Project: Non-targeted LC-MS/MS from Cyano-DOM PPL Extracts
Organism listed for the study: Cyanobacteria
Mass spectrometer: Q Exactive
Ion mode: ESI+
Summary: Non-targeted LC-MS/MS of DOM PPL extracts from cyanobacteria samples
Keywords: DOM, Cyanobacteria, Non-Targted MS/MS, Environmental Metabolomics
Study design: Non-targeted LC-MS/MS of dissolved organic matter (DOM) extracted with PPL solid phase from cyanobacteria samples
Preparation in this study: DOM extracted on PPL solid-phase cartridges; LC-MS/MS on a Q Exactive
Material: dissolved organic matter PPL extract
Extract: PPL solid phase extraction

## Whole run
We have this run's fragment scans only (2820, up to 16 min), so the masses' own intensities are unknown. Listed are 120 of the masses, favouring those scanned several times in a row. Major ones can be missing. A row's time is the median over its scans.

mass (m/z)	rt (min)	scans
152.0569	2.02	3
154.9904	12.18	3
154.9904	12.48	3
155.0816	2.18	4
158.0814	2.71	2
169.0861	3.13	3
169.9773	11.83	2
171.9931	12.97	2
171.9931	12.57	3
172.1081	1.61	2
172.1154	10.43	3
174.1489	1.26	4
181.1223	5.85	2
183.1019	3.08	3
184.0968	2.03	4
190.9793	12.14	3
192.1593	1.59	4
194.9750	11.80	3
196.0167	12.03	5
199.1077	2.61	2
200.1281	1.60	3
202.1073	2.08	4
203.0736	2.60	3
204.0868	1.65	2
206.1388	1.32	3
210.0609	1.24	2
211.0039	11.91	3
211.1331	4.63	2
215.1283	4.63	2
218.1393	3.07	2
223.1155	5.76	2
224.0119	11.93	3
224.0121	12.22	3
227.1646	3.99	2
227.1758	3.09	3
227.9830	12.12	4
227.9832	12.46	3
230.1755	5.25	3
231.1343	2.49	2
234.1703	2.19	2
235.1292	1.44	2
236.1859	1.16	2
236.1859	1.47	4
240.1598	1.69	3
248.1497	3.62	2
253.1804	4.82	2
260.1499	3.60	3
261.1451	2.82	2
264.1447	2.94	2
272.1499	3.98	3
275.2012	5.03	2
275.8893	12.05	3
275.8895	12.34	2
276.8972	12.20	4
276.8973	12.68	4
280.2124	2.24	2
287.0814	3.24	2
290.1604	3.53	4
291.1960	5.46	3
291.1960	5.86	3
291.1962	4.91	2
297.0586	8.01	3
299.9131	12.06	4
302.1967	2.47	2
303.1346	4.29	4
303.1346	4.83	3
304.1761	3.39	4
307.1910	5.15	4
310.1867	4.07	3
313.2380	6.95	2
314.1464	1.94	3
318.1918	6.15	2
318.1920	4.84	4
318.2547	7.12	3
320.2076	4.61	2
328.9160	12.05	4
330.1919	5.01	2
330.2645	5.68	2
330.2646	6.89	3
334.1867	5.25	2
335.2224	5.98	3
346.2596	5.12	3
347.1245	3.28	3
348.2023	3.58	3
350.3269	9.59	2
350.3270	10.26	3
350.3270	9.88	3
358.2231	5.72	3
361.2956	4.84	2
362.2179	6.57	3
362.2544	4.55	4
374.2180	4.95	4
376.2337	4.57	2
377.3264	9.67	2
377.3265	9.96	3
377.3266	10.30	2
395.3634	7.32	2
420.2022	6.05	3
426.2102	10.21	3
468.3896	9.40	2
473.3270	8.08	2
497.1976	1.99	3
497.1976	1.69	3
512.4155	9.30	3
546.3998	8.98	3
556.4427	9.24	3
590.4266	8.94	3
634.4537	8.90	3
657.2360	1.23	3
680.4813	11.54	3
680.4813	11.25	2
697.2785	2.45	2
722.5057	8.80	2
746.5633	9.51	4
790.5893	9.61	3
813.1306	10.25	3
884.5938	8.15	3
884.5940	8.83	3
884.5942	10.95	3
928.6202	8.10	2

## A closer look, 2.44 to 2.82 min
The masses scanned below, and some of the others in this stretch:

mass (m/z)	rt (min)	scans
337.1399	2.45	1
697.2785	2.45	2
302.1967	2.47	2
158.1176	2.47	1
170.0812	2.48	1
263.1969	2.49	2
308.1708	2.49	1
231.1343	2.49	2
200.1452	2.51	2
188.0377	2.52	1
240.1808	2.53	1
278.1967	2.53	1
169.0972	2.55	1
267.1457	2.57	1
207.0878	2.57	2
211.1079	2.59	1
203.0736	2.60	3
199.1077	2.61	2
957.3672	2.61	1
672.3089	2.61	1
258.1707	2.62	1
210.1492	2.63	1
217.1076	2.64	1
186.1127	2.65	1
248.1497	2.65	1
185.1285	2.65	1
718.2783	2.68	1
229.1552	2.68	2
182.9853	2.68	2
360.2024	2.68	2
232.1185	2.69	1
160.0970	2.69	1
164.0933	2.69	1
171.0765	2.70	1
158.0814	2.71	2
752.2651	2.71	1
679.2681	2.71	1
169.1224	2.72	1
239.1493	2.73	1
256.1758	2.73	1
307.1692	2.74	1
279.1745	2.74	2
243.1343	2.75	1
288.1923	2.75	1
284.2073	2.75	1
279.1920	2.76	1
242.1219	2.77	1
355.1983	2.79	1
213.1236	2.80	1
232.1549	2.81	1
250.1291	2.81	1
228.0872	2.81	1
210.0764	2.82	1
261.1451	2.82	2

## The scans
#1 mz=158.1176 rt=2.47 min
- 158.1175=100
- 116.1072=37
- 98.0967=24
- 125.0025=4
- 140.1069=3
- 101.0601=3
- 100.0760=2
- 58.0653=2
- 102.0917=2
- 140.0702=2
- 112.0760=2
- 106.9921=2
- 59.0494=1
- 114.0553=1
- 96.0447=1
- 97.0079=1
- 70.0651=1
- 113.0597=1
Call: Ion formula C8H16NO2+; adduct and structure open.
Chance of each structure for C8H15NO2 [M+H]+:
  1-[(2S,6R)-2,6-dimethylmorpholin-4-yl]ethanone, CC(=O)N1CC(C)OC(C)C1: 0.27
  other: 0.73
Assigned peaks:
  m/z 58.0653 C3H8N+
  m/z 98.0967 C6H12N+ loss of C2H4O2
  m/z 100.0760 C5H10NO+ loss of C3H6O
  m/z 101.0601 C5H9O2+ loss of C3H7N
  m/z 102.0917 C5H12NO+ loss of C3H4O
  m/z 112.0760 C6H10NO+ loss of C2H6O
  m/z 116.1072 C6H14NO+ loss of C2H2O
  m/z 140.1069 C8H14NO+ loss of H2O
  m/z 158.1175 C8H16NO2+ (precursor)

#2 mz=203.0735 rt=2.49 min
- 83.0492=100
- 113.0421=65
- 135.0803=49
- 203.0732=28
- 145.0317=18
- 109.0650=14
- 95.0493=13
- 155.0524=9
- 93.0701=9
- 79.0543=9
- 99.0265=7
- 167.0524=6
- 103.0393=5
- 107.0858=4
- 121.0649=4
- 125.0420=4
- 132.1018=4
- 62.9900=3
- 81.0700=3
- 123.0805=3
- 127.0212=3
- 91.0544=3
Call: Tentative formulas, best first: C9H15O3S+, score 0.84. Assuming C9H15O3S+: assigned product ions: 167.0524 C9H11OS+, 155.0524 C8H11OS+, 145.0317 C6H9O2S+, 135.0803 C9H11O+, 121.0649 C8H9O+, 113.0421 C6H9S+, 109.0650 C7H9O+, 107.0858 C8H11+, 103.0393 C4H7O3+, 99.0265 C5H7S+, 95.0493 C6H7O+, 93.0701 C7H9+, 83.0492 C5H7O+, 79.0543 C6H7+.

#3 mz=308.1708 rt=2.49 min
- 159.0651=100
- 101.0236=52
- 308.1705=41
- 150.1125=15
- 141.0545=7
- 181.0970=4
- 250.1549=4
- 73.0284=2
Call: Tentative composition C13H26NO7+.
Assigned peaks:
  m/z 101.0236 C4H5O3+
  m/z 141.0545 C7H9O3+
  m/z 150.1125 C6H16NO3+
  m/z 159.0651 C7H11O4+
  m/z 308.1705 C13H26NO7+ (precursor)

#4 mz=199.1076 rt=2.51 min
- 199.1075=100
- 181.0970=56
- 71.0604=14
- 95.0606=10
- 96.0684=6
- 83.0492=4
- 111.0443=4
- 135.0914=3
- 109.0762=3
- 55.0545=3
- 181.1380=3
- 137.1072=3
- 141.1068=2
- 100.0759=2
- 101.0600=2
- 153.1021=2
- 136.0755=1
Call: Tentative composition C9H15N2O3+.
Assigned peaks:
  m/z 55.0545 C4H7+
  m/z 71.0604 C3H7N2+
  m/z 83.0492 C5H7O+
  m/z 95.0606 C5H7N2+
  m/z 100.0759 C5H10NO+ loss of C4H5NO2
  m/z 109.0762 C6H9N2+ loss of C3H6O3
  m/z 111.0443 C6H7O2+ loss of C3H8N2O
  m/z 135.0914 C8H11N2+ loss of CH2O2 + H2O
  m/z 137.1072 C8H13N2+ loss of CH2O3
  m/z 181.0970 C9H13N2O2+ loss of H2O
  m/z 199.1075 C9H15N2O3+ (precursor)

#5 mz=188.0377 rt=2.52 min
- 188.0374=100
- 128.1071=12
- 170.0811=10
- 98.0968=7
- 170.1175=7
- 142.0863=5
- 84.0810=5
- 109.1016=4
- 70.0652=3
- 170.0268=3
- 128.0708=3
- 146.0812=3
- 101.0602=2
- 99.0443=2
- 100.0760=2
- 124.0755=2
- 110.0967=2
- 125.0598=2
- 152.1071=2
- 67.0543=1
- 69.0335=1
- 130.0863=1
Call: Precursor loses H2O to 170.0268. Low-mass fragments fit 101.0602 C5H9O2+, 84.0810 C5H10N+, 70.0652 C4H8N+, 67.0543 C5H7+.

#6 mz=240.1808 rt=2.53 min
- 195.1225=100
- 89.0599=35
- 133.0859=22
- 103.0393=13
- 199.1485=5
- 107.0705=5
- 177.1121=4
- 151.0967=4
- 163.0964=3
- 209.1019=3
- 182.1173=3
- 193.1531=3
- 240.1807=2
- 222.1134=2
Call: Likely 3,6,9,12-Tetraoxatetradecan-1-ol, CCOCCOCCOCCOCCO (C10H22O5, [M+NH4]+). Class: Organooxygen compounds.
Chance of each structure for C10H22O5 [M+NH4]+:
  3,6,9,12-Tetraoxatetradecan-1-ol, CCOCCOCCOCCOCCO: 0.71
  other: 0.29
Assigned peaks:
  m/z 89.0599 C4H9O2+
  m/z 103.0393 C4H7O3+
  m/z 107.0705 C4H11O3+
  m/z 177.1121 C8H17O4+
  m/z 195.1225 C8H19O5+ loss of C2H7N
  m/z 240.1807 C10H26NO5+ (precursor)

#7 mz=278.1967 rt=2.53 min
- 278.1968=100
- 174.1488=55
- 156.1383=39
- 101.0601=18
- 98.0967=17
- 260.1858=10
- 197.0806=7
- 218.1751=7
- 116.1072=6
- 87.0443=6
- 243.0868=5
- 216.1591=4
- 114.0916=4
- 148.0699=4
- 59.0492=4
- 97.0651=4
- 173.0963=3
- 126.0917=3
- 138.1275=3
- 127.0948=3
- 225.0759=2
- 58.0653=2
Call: Tentative composition C13H28NO5+.
Assigned peaks:
  m/z 59.0492 C3H7O+
  m/z 87.0443 C4H7O2+
  m/z 97.0651 C6H9O+
  m/z 98.0967 C6H12N+
  m/z 101.0601 C5H9O2+
  m/z 114.0916 C6H12NO+
  m/z 116.1072 C6H14NO+
  m/z 126.0917 C7H12NO+
  m/z 138.1275 C9H16N+
  m/z 156.1383 C9H18NO+
  m/z 174.1488 C9H20NO2+
  m/z 216.1591 C11H22NO3+ loss of C2H6O2
  m/z 218.1751 C11H24NO3+ loss of C2H4O2
  m/z 260.1858 C13H26NO4+ loss of H2O
  m/z 278.1968 C13H28NO5+ (precursor)

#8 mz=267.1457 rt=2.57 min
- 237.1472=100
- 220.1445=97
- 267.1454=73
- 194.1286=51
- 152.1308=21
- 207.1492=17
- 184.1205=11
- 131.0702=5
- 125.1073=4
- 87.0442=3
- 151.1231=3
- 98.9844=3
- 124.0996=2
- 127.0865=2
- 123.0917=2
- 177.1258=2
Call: Tentative formulas, best first: C12H19N4O3+, score 0.52. If right, neutral C12H18N4O3, [M+H]+. Assuming C12H19N4O3+: assigned product ions: 194.1286 C10H16N3O+, 131.0702 C6H11O3+, 125.1073 C7H13N2+.

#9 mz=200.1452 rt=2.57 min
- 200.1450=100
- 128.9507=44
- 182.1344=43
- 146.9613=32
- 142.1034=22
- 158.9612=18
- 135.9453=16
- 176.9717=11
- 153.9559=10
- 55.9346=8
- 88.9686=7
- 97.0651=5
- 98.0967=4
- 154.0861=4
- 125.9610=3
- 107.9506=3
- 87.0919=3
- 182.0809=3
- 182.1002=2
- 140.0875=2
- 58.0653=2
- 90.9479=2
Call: Precursor loses H2O to 182.1344. Low-mass fragments fit 98.0967 C6H12N+, 58.0653 C3H8N+.

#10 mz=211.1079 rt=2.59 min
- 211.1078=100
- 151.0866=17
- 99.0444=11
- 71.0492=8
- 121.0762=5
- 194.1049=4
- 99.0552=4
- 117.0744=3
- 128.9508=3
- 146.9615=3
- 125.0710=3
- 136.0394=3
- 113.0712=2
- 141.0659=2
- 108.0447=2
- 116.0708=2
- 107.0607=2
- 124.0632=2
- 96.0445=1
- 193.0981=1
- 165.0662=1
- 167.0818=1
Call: Likely formula C10H14N2O3 ([M+H]+, ion C10H15N2O3+).
Assigned peaks:
  m/z 71.0492 C4H7O+
  m/z 96.0445 C5H6NO+
  m/z 99.0444 C5H7O2+
  m/z 99.0552 C4H7N2O+
  m/z 107.0607 C6H7N2+
  m/z 108.0447 C6H6NO+
  m/z 113.0712 C5H9N2O+ loss of C5H6O2
  m/z 116.0708 C5H10NO2+ loss of C5H5NO
  m/z 121.0762 C7H9N2+ loss of C3H6O3
  m/z 125.0710 C6H9N2O+ loss of C4H6O2
  m/z 136.0394 C7H6NO2+ loss of C3H9NO
  m/z 141.0659 C6H9N2O2+ loss of C4H6O
  m/z 151.0866 C8H11N2O+ loss of C2H4O2
  m/z 165.0662 C8H9N2O2+ loss of C2H6O
  m/z 167.0818 C8H11N2O2+ loss of C2H4O
  m/z 193.0981 C10H13N2O2+ loss of H2O
  m/z 194.1049 C10H14N2O2+•
  m/z 211.1078 C10H15N2O3+ (precursor)

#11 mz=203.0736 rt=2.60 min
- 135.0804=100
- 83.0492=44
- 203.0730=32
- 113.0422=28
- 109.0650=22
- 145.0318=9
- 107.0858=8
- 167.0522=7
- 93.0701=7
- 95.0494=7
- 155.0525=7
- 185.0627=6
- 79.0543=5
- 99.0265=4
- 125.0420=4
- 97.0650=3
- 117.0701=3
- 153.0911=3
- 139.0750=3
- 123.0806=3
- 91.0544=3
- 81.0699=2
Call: Tentative formulas, best first: C9H15O3S+, score 0.87. Assuming C9H15O3S+: peaks explained: 185.0627 C9H13O2S+, 167.0522 C9H11OS+, 155.0525 C8H11OS+, 145.0318 C6H9O2S+, 135.0804 C9H11O+, 113.0422 C6H9S+, 109.0650 C7H9O+, 107.0858 C8H11+, 95.0494 C6H7O+, 93.0701 C7H9+, 83.0492 C5H7O+, 79.0543 C6H7+.

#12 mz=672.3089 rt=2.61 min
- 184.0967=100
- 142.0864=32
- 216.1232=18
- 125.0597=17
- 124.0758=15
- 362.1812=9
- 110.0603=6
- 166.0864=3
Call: Likely formula C28H49NO17 ([M+H]+, ion C28H50NO17+). Class: Organooxygen compounds.
Assigned peaks:
  m/z 110.0603 C6H8NO+
  m/z 124.0758 C7H10NO+
  m/z 125.0597 C7H9O2+
  m/z 142.0864 C7H12NO2+
  m/z 184.0967 C9H14NO3+
  m/z 216.1232 C10H18NO4+
  m/z 362.1812 C16H28NO8+

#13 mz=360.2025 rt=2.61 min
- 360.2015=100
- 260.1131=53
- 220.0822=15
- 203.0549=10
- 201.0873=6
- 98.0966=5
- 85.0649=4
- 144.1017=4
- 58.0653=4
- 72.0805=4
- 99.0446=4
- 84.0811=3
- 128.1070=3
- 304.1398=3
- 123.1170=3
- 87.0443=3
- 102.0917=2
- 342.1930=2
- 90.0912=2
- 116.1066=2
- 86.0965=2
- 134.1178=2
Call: Likely formula C17H29NO7 ([M+H]+, ion C17H30NO7+). A better scan would help confirm this.
Chance of each structure for C17H29NO7 [M+H]+:
  CC1(C)CC(OC(=O)CC(CC(=O)O)C(=O)O)CC(C)(C)N1CCO (in silico): 0.11
  other: 0.89
Assigned peaks:
  m/z 58.0653 C3H8N+
  m/z 72.0805 C4H10N+
  m/z 84.0811 C5H10N+
  m/z 85.0649 C5H9O+
  m/z 87.0443 C4H7O2+
  m/z 98.0966 C6H12N+
  m/z 99.0446 C5H7O2+
  m/z 102.0917 C5H12NO+
  m/z 123.1170 C9H15+
  m/z 128.1070 C7H14NO+
  m/z 144.1017 C7H14NO2+
  m/z 203.0549 C8H11O6+
  m/z 220.0822 C8H14NO6+
  m/z 260.1131 C11H18NO6+
  m/z 304.1398 C13H22NO7+ loss of C4H8
  m/z 360.2015 C17H30NO7+ (precursor)

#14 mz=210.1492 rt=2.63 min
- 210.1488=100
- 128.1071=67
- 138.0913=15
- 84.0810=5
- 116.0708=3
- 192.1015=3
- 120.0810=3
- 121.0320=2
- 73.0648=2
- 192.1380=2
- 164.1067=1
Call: Likely formula C12H19NO2 ([M+H]+, ion C12H20NO2+).
Assigned peaks:
  m/z 84.0810 C5H10N+
  m/z 116.0708 C5H10NO2+ loss of C7H10
  m/z 128.1071 C7H14NO+ loss of C5H6O
  m/z 138.0913 C8H12NO+ loss of C4H8O
  m/z 210.1488 C12H20NO2+ (precursor)

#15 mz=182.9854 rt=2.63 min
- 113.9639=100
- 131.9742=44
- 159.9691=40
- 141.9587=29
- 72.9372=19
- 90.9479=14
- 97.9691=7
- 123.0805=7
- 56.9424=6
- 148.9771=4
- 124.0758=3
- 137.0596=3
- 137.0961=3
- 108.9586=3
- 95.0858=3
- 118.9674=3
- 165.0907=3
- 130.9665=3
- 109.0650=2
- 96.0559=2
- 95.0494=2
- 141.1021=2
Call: Reads as inorganic or metal-containing ion.

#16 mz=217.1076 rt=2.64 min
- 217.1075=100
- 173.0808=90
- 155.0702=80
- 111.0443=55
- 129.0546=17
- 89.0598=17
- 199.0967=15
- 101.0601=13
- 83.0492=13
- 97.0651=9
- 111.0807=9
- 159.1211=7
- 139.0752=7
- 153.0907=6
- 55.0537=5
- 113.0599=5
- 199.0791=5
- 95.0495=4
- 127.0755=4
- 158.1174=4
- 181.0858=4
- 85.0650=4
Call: [M+H]+ of C10H16O5; a weak lead is Lactone G (AA-DEG), O=C1CCCCC(=O)OCCOCCO1 or something close to it.
Chance of each structure for C10H16O5 [M+H]+:
  Lactone G (AA-DEG), O=C1CCCCC(=O)OCCOCCO1: 0.30
  other: 0.70
Assigned peaks:
  m/z 55.0537 C4H7+
  m/z 83.0492 C5H7O+
  m/z 89.0598 C4H9O2+
  m/z 95.0495 C6H7O+
  m/z 97.0651 C6H9O+
  m/z 101.0601 C5H9O2+
  m/z 111.0443 C6H7O2+
  m/z 111.0807 C7H11O+
  m/z 113.0599 C6H9O2+
  m/z 127.0755 C7H11O2+ loss of C3H6O3
  m/z 129.0546 C6H9O3+ loss of C4H8O2
  m/z 139.0752 C8H11O2+ loss of C2H6O3
  m/z 153.0907 C9H13O2+ loss of CH2O2 + H2O
  m/z 155.0702 C8H11O3+ loss of C2H6O2
  m/z 173.0808 C8H13O4+ loss of C2H4O
  m/z 181.0858 C10H13O3+ loss of 2 H2O
  m/z 199.0967 C10H15O4+ loss of H2O
  m/z 217.1075 C10H17O5+ (precursor)

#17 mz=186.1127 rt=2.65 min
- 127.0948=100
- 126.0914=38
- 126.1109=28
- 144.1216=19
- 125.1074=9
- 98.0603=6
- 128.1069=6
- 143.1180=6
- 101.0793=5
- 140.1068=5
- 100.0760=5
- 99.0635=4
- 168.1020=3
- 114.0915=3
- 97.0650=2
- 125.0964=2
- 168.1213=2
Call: Likely formula C9H15NO3 ([M+H]+, ion C9H16NO3+). Some main peaks are unassigned, so the spectrum may be mixed.

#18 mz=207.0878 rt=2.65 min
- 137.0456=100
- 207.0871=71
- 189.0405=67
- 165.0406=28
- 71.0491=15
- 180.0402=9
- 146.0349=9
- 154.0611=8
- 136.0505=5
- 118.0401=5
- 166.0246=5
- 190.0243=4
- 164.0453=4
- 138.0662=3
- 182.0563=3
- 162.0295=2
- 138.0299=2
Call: Likely formula C9H10N4O2 ([M+H]+, ion C9H11N4O2+).
Assigned peaks:
  m/z 71.0491 C4H7O+
  m/z 118.0401 C6H4N3+ loss of C3H7NO2
  m/z 136.0505 C6H6N3O+ loss of C3H5NO
  m/z 137.0456 C5H5N4O+ loss of C4H6O
  m/z 146.0349 C7H4N3O+ loss of C2H7NO
  m/z 154.0611 C6H8N3O2+ loss of C3H3N
  m/z 165.0406 C6H5N4O2+ loss of C3H6
  m/z 207.0871 C9H11N4O2+ (precursor)

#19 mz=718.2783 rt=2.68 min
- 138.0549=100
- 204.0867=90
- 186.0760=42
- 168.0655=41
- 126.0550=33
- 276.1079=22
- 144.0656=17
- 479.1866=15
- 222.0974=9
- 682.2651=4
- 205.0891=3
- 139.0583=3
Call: Likely formula C28H47NO20 ([M+H]+, ion C28H48NO20+).
Assigned peaks:
  m/z 126.0550 C6H8NO2+
  m/z 138.0549 C7H8NO2+
  m/z 144.0656 C6H10NO3+
  m/z 168.0655 C8H10NO3+
  m/z 186.0760 C8H12NO4+
  m/z 204.0867 C8H14NO5+
  m/z 222.0974 C8H16NO6+
  m/z 276.1079 C11H18NO7+

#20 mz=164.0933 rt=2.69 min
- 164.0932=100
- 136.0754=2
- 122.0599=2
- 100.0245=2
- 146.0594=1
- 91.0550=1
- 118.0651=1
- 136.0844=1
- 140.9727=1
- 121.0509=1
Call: [M+H]+ of C7H9N5; best candidate, uncertain: 6-dimethylaminopurine, CN(C)c1ncnc2nc[nH]c12.
Chance of each structure for C7H9N5 [M+H]+:
  6-dimethylaminopurine, CN(C)c1ncnc2nc[nH]c12: 0.69
  7-ethylidene-3-methyl-2H-triazolo[4,5-d]pyrimidine, CC=c1ncnc2c1=NNN2C: 0.04
  other: 0.27
Assigned peaks:
  m/z 121.0509 C5H5N4+ loss of C2H5N
  m/z 122.0599 C5H6N4+•
  m/z 136.0754 C6H8N4+•
  m/z 146.0594 C7H6N4+•
  m/z 164.0932 C7H10N5+ (precursor)

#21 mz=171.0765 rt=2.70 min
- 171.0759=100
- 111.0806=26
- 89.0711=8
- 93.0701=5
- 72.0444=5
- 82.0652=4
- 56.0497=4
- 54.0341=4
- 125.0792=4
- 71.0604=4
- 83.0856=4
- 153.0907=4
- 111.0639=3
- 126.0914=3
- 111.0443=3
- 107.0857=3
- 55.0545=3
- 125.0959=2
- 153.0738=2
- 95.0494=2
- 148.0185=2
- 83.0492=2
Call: Likely formula C7H10N2O3 ([M+H]+, ion C7H11N2O3+).

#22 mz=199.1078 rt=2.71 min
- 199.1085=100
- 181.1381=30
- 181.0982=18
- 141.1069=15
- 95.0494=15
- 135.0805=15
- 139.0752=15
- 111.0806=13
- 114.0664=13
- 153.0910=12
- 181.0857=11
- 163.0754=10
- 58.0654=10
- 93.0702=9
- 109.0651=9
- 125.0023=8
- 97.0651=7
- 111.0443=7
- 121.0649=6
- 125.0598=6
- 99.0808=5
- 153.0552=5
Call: Tentative composition C9H15N2O3+.
Chance of each structure for C9H14N2O3 [M+H]+:
  Metharbital, CCC1(CC)C(=O)NC(=O)N(C)C1=O: 0.24
  other: 0.76
Assigned peaks:
  m/z 58.0654 C3H8N+
  m/z 93.0702 C7H9+
  m/z 95.0494 C6H7O+
  m/z 97.0651 C6H9O+
  m/z 99.0808 C6H11O+
  m/z 109.0651 C7H9O+ loss of C2H6N2O2
  m/z 111.0443 C6H7O2+ loss of C3H8N2O
  m/z 111.0806 C7H11O+ loss of C2H4N2O2
  m/z 121.0649 C8H9O+ loss of CH6N2O2
  m/z 125.0598 C7H9O2+ loss of C2H6N2O
  m/z 139.0752 C8H11O2+ loss of CH4N2O
  m/z 153.0552 C8H9O3+ loss of CH6N2
  m/z 181.0982 C9H13N2O2+ loss of H2O
  m/z 199.1085 C9H15N2O3+ (precursor)

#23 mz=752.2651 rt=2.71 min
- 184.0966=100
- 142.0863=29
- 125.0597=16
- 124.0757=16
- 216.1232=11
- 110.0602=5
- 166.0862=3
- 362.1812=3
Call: Tentative formulas, best first: C31H46NO20+, score 0.12.

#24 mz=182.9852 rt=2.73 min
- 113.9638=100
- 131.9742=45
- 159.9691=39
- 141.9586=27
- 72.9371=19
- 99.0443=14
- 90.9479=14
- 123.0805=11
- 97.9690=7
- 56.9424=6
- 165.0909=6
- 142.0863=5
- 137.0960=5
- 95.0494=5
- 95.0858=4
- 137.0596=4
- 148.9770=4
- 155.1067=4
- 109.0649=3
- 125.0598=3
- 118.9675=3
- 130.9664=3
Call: Reads as inorganic or metal-containing ion.

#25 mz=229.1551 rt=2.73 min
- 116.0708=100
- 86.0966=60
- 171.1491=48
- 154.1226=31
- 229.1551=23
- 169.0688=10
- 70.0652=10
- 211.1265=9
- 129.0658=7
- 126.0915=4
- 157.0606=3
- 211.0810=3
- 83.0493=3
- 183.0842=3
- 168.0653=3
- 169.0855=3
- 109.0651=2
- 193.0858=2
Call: Likely formula C11H20N2O3 ([M+H]+, ion C11H21N2O3+). Class: Carboxylic acids and derivatives.
Chance of each structure for C11H20N2O3 [M+H]+:
  H-Ile-Pro-OH, CCC(C)C(N)C(=O)N1CCCC1C(=O)O: 0.07
  Leucylproline, CC(C)CC(N)C(=O)N1CCCC1C(=O)O: 0.03
  other: 0.90
Assigned peaks:
  m/z 70.0652 C4H8N+
  m/z 86.0966 C5H12N+
  m/z 116.0708 C5H10NO2+
  m/z 129.0658 C5H9N2O2+
  m/z 154.1226 C9H16NO+ loss of C2H5NO2
  m/z 171.1491 C9H19N2O+ loss of C2H2O2
  m/z 229.1551 C11H21N2O3+ (precursor)

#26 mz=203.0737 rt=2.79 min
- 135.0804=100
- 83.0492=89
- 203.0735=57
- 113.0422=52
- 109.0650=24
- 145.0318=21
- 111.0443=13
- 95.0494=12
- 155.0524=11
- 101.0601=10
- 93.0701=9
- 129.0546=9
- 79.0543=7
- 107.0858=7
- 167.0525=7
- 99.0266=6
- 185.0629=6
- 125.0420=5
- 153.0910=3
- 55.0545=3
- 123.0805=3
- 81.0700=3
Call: Tentative formulas, best first: C9H15O3S+, score 0.86. Assuming C9H15O3S+: peaks explained: 185.0629 C9H13O2S+, 167.0525 C9H11OS+, 155.0524 C8H11OS+, 145.0318 C6H9O2S+, 135.0804 C9H11O+, 129.0546 C6H9O3+, 125.0420 C7H9S+, 113.0422 C6H9S+, 111.0443 C6H7O2+, 109.0650 C7H9O+, 107.0858 C8H11+, 101.0601 C5H9O2+, 99.0266 C5H7S+, 95.0494 C6H7O+, 93.0701 C7H9+, 83.0492 C5H7O+, 79.0543 C6H7+.

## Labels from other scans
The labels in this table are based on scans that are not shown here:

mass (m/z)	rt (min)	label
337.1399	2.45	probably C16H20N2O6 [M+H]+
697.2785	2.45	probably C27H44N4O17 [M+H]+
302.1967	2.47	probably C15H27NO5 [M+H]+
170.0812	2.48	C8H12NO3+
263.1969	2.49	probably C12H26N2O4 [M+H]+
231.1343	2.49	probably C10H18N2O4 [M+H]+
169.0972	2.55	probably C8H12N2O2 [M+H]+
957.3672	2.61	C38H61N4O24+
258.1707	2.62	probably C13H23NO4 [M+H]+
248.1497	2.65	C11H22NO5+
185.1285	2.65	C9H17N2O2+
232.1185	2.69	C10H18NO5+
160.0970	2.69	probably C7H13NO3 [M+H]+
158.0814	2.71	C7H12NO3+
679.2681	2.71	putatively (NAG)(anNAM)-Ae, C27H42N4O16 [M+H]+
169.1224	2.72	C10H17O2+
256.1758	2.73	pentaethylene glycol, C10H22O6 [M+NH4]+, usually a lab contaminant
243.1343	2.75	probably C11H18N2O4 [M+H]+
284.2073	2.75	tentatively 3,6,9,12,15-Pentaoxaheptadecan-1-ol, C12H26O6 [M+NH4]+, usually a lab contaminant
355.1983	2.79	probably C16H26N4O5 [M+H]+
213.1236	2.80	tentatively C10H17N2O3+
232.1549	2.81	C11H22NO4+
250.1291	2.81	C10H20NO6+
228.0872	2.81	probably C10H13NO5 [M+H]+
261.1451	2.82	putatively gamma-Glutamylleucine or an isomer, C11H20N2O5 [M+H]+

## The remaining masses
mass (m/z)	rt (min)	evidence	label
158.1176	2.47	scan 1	C8H16NO2+
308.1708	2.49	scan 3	tentatively C13H26NO7+
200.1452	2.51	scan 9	unknown
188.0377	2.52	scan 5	unknown
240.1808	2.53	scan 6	likely 3,6,9,12-Tetraoxatetradecan-1-ol, C10H22O5 [M+NH4]+, usually a lab contaminant
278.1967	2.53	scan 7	tentatively C13H28NO5+
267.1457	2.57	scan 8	unknown
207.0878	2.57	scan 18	probably C9H10N4O2 [M+H]+
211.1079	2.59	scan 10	probably C10H14N2O3 [M+H]+
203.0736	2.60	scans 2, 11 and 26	unknown
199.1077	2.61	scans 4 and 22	tentatively C9H15N2O3+
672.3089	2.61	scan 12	probably C28H49NO17 [M+H]+
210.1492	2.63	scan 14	probably C12H19NO2 [M+H]+
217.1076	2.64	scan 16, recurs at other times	tentatively Lactone G (AA-DEG) or an isomer, C10H16O5 [M+H]+, usually a lab contaminant (perhaps background, or a peak's tail)
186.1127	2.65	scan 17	probably C9H15NO3 [M+H]+ (the spectrum may be mixed)
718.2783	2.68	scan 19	probably C28H47NO20 [M+H]+
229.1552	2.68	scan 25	probably C11H20N2O3 [M+H]+
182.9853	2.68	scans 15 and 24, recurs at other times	probably an inorganic or metal-containing ion (perhaps background, or a peak's tail)
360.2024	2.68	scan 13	probably C17H29NO7 [M+H]+
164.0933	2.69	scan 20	tentatively 6-dimethylaminopurine, C7H9N5 [M+H]+
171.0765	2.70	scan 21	probably C7H10N2O3 [M+H]+
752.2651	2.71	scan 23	unknown
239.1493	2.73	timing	probably [M+H]+ of the molecule that gives 256.1758 (pentaethylene glycol), usually a lab contaminant
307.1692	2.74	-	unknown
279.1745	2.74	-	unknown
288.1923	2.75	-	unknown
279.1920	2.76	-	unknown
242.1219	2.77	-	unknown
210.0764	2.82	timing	probably [M+H-H2O]+ of the molecule that gives 228.0872 (C10H13NO5)

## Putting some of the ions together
- At 2.73 min, 2 masses probably come from one molecule, pentaethylene glycol (C10H22O6), usually a lab contaminant: 256.1758 [M+NH4]+ and 239.1493 [M+H]+.
- At 2.81 min, 2 masses probably come from one molecule, C10H13NO5: 228.0872 [M+H]+ and 210.0764 [M+H-H2O]+.